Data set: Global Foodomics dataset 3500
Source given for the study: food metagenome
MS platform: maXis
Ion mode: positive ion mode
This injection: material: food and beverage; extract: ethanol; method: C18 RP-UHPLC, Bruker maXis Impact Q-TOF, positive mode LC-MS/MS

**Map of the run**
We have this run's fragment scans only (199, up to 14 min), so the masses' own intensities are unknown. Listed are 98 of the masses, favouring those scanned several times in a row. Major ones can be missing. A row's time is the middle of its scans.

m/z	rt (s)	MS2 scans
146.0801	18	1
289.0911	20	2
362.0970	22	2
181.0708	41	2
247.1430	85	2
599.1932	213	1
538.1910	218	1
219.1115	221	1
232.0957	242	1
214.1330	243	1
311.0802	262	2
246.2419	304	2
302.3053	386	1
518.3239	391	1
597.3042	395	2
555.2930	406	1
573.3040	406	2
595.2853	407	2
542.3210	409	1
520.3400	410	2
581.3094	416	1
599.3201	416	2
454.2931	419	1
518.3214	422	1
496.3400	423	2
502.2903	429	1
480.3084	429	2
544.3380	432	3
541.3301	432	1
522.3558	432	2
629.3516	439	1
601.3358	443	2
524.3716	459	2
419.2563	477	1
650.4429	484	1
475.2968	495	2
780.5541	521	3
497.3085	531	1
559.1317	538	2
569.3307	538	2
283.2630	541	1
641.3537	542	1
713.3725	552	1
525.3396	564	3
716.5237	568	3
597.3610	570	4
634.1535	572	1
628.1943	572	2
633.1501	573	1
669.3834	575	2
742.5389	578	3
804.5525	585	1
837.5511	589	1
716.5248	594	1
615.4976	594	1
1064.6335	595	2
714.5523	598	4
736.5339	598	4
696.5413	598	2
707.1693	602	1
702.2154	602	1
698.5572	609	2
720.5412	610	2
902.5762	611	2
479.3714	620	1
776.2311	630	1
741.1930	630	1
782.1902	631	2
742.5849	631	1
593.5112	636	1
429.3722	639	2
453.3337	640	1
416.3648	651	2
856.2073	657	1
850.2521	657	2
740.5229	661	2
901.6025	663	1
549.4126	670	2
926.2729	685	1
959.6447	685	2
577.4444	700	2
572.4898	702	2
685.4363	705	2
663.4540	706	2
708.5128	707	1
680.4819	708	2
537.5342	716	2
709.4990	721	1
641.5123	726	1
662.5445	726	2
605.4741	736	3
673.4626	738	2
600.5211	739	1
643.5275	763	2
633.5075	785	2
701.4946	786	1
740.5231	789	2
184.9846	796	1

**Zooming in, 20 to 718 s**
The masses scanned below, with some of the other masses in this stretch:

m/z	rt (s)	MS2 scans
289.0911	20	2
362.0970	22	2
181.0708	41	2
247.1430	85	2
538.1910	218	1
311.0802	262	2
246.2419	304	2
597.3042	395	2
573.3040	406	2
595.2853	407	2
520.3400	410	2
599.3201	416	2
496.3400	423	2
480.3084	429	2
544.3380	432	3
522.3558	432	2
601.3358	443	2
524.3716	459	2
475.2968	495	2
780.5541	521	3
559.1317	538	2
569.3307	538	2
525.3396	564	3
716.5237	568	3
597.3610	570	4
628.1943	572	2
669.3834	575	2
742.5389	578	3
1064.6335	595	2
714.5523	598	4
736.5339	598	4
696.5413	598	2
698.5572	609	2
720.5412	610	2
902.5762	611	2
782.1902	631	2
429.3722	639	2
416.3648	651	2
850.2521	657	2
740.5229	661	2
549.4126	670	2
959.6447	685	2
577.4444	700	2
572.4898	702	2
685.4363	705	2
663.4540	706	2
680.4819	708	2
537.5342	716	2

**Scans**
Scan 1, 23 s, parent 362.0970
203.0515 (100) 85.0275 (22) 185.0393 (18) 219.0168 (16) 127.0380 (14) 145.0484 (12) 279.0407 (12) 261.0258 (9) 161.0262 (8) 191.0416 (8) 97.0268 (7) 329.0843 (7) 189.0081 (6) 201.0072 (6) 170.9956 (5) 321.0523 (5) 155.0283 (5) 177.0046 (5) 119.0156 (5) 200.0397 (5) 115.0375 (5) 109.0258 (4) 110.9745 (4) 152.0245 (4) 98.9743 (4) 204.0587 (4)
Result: Low-mass fragments fit 127.0380 C6H7O3+, 85.0275 C4H5O2+.

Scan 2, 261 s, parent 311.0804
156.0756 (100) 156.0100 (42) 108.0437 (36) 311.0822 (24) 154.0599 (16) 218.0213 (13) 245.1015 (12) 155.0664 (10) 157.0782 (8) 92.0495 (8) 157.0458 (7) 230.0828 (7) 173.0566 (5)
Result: [M+H]+ of C12H14N4O4S, probably Sulfadimethoxine, COc1cc(NS(=O)(=O)c2ccc(N)cc2)nc(OC)n1. Likely class: Benzene and substituted derivatives.
Peak formulas, by exact mass: m/z 245.1015 C12H13N4O2+ loss of H2O2S | m/z 218.0213 C6H8N3O4S+ loss of C6H7N | m/z 156.0756 C6H10N3O2+ | m/z 156.0100 C6H6NO2S+ | m/z 154.0599 C6H8N3O2+ | m/z 108.0437 C6H6NO+ | m/z 92.0495 C6H6N+
Chance of each structure for C12H14N4O4S [M+H]+: 79% Sulfadimethoxine, COc1cc(NS(=O)(=O)c2ccc(N)cc2)nc(OC)n1 | 9% sulphamoprine, COc1cc(OC)nc(NS(=O)(=O)c2ccc(N)cc2)n1 | 5% Sulfadoxine, COc1ncnc(NS(=O)(=O)c2ccc(N)cc2)c1OC | 7% not listed

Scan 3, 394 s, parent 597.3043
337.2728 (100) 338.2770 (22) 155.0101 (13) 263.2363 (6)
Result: Tentatively the lipid LPI 18:2 (C27H49O12P, [M+H]+).
Peak formulas, by exact mass: m/z 337.2728 C21H37O3+ | m/z 155.0101 C3H8O5P+

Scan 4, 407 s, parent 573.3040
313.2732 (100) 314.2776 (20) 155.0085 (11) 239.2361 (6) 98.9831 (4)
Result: The ion is C25H50O12P+.

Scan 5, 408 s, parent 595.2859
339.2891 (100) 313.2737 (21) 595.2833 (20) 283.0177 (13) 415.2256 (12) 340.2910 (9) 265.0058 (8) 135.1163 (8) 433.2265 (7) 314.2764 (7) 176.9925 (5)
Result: Best ion formula, uncertain: C25H49NaO12P+. A better scan would help confirm this.

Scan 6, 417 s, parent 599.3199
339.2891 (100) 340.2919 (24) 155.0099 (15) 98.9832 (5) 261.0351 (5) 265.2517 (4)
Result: The ion is C27H52O12P+.

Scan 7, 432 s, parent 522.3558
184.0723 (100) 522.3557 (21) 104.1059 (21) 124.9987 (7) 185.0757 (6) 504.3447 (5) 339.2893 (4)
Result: Level 3: LPC 18:1 | C26H52NO7P | [M+H]+. Double-bond position and branching are not determined.
Peak formulas, by exact mass: m/z 522.3557 C26H53NO7P+ (precursor) | m/z 184.0723 C5H15NO4P+ | m/z 124.9987 C2H6O4P+ | m/z 104.1059 C5H14NO+

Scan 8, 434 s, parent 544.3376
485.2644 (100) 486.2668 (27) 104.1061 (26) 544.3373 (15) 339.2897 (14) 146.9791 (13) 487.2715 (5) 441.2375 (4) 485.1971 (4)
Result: Elutes with scan 7, and the two masses fit one molecule, C26H52NO7P, as [M+H]+ there and [M+Na]+ here. That would make the ion C26H52NNaO7P+.

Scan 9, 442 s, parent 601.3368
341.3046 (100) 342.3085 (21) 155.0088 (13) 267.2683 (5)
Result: The ion is C27H54O12P+. A better scan would help confirm this.

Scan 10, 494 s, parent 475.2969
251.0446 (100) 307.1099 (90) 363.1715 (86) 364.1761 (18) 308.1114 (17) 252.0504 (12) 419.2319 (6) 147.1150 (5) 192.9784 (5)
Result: Best ion formula, uncertain: C28H44O4P+. A better scan would help confirm this.

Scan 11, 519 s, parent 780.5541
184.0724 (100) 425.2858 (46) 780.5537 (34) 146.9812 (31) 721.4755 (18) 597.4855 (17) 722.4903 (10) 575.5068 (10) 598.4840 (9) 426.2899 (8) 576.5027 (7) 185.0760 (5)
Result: Best ion formula, uncertain: C42H80NNaO8P+.
Peak formulas, by exact mass: m/z 780.5537 C42H80NNaO8P+ (precursor) | m/z 721.4755 C39H71NaO8P+ loss of C3H9N | m/z 597.4855 C39H65O4+ | m/z 146.9812 C2H5NaO4P+

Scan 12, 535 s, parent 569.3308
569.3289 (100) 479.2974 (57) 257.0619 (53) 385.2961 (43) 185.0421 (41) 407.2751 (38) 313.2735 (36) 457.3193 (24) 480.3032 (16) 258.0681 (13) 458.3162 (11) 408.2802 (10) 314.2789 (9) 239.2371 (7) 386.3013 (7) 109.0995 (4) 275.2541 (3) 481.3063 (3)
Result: Precursor loses C6H10O5 to 407.2751. Low-mass fragments fit 109.0995 C8H13+.

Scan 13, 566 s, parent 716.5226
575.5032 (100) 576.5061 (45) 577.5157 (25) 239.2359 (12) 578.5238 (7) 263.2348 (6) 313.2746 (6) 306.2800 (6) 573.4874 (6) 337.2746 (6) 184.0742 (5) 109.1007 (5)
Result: The ion is C39H75NO8P+.

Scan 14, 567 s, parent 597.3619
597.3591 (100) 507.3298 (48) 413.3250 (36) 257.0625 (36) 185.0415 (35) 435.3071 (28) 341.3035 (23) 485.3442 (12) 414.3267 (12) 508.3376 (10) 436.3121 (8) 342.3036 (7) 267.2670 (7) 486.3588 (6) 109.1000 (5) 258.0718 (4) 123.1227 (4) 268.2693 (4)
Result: Precursor loses C6H10O5 to 435.3071. Low-mass fragments fit 109.1000 C8H13+.

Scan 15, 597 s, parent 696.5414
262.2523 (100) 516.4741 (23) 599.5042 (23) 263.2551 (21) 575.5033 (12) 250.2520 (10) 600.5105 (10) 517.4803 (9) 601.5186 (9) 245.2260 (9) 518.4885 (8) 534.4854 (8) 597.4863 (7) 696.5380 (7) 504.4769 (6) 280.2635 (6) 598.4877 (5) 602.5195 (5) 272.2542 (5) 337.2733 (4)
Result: The ion is C40H74NO8+. A better scan would help confirm this.

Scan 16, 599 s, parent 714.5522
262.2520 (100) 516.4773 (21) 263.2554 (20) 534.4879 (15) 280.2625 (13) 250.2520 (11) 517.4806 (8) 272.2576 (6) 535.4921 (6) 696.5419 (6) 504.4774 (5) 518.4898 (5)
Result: Tentatively the lipid HexCer 34:2;O3 (C40H75NO9, [M+H]+).
Peak formulas, by exact mass: m/z 518.4898 C34H64NO2+ | m/z 280.2625 C18H34NO+ | m/z 272.2576 C16H34NO2+ | m/z 262.2520 C18H32N+ | m/z 250.2520 C17H32N+

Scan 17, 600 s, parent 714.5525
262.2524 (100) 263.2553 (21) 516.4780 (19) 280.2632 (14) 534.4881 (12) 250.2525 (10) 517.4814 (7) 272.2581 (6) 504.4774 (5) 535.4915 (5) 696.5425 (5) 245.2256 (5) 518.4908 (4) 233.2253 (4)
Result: The ion is C40H76NO9+. Another ion of the same compound would help confirm this.

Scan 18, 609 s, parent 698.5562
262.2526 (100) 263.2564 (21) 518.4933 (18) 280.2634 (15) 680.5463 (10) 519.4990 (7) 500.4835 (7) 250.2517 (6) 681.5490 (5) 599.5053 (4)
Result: The ion is C40H76NO8+. A better scan would help confirm this.

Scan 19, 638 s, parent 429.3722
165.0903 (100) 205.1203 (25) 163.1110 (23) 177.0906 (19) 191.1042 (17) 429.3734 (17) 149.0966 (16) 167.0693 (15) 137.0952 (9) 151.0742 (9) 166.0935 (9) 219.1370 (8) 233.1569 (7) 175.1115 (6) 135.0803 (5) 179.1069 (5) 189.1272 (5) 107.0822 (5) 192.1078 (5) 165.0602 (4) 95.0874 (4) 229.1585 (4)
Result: The ion is C29H49O2+. A better scan would help confirm this.
Peak formulas, by exact mass: m/z 429.3734 C29H49O2+ (precursor) | m/z 219.1370 C14H19O2+ | m/z 205.1203 C13H17O2+ | m/z 191.1042 C12H15O2+ | m/z 165.0903 C10H13O2+ | m/z 163.1110 C11H15O+ | m/z 151.0742 C9H11O2+ | m/z 137.0952 C9H13O+

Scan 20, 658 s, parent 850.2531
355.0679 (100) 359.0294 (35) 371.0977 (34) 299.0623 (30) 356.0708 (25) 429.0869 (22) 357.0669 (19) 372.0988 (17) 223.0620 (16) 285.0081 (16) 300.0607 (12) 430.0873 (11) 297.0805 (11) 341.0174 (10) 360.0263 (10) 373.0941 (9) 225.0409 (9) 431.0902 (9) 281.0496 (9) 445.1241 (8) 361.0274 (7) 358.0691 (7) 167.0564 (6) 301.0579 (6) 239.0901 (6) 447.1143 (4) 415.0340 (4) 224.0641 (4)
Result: Likely siloxane background ion.

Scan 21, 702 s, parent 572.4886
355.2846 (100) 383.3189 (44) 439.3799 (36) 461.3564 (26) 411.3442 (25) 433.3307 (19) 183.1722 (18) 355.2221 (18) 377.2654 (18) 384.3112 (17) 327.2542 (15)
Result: The ion is C33H66NO6+. A better scan would help confirm this.

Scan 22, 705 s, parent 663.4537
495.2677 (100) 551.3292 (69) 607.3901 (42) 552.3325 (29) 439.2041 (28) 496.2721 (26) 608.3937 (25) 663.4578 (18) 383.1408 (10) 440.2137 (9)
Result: The ion is C42H64O4P+. A better scan would help confirm this.

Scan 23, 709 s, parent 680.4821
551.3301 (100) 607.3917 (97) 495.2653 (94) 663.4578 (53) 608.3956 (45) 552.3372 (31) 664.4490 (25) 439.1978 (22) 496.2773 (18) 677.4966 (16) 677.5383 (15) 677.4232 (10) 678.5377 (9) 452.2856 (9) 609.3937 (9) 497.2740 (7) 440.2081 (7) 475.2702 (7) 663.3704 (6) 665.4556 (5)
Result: Best ion formula, uncertain: C42H67NO4P+. A better scan would help confirm this.

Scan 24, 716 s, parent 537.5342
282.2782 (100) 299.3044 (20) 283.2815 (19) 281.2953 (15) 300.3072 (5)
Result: [M+H]+ of C34H68N2O2; a weak lead is N-[2-(hexadecanoylamino)ethyl]hexadecanamide, CCCCCCCCCCCCCCCC(=O)NCCNC(=O)CCCCCCCCCCCCCCC or something close to it. Likely class: Fatty Acyls.
Peak formulas, by exact mass: m/z 299.3044 C18H39N2O+ | m/z 282.2782 C18H36NO+

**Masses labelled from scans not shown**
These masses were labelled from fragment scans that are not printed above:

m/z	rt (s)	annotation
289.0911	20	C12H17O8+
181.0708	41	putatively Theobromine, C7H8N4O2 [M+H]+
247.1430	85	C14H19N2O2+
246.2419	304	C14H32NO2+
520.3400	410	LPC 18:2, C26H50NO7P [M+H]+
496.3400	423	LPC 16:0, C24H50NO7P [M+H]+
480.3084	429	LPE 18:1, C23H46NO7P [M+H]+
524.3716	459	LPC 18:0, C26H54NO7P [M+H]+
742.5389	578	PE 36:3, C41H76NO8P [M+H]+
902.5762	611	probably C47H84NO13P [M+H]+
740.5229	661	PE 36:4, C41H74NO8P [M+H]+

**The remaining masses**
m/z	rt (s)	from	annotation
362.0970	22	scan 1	not assigned
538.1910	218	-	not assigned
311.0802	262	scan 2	likely Sulfadimethoxine, C12H14N4O4S [M+H]+, often an added standard
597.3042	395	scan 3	tentatively LPI 18:2, C27H49O12P [M+H]+
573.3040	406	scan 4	probably C25H50O12P+
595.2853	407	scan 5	tentatively C25H49NaO12P+
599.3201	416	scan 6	probably C27H52O12P+
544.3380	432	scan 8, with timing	probably [M+Na]+ of the molecule that gives 522.3558 (LPC 18:1)
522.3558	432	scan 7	LPC 18:1, C26H52NO7P [M+H]+
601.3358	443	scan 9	probably C27H54O12P+
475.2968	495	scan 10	tentatively C28H44O4P+
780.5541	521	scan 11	tentatively C42H80NNaO8P+
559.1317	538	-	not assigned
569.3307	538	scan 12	not assigned
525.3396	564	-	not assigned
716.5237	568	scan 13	probably C39H75NO8P+
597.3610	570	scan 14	not assigned
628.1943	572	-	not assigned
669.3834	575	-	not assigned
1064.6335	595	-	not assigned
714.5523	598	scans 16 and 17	tentatively HexCer 34:2;O3, C40H75NO9 [M+H]+
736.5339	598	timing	probably [M+Na]+ of the molecule that gives 714.5523 (tentatively HexCer 34:2;O3)
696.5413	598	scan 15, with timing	probably [M+H-H2O]+ of the molecule that gives 714.5523 (tentatively HexCer 34:2;O3)
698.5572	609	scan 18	probably C40H76NO8+
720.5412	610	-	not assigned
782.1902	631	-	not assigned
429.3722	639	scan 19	probably C29H49O2+
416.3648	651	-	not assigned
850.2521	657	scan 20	probably a siloxane background ion
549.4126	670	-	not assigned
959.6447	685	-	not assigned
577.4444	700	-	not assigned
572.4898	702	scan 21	probably C33H66NO6+
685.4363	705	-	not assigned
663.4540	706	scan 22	probably C42H64O4P+
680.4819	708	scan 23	tentatively C42H67NO4P+
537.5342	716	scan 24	tentatively N-[2-(hexadecanoylamino)ethyl]hexadecanamide or an isomer, C34H68N2O2 [M+H]+, usually a lab contaminant

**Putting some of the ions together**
- At 432 s, 2 masses probably come from one molecule, LPC 18:1 (C26H52NO7P): 522.3558 [M+H]+ and 544.3380 [M+Na]+.
- At 598 s, 3 masses probably come from one molecule, tentatively HexCer 34:2;O3 (C40H75NO9): 714.5523 [M+H]+, 736.5339 [M+Na]+ and 696.5413 [M+H-H2O]+.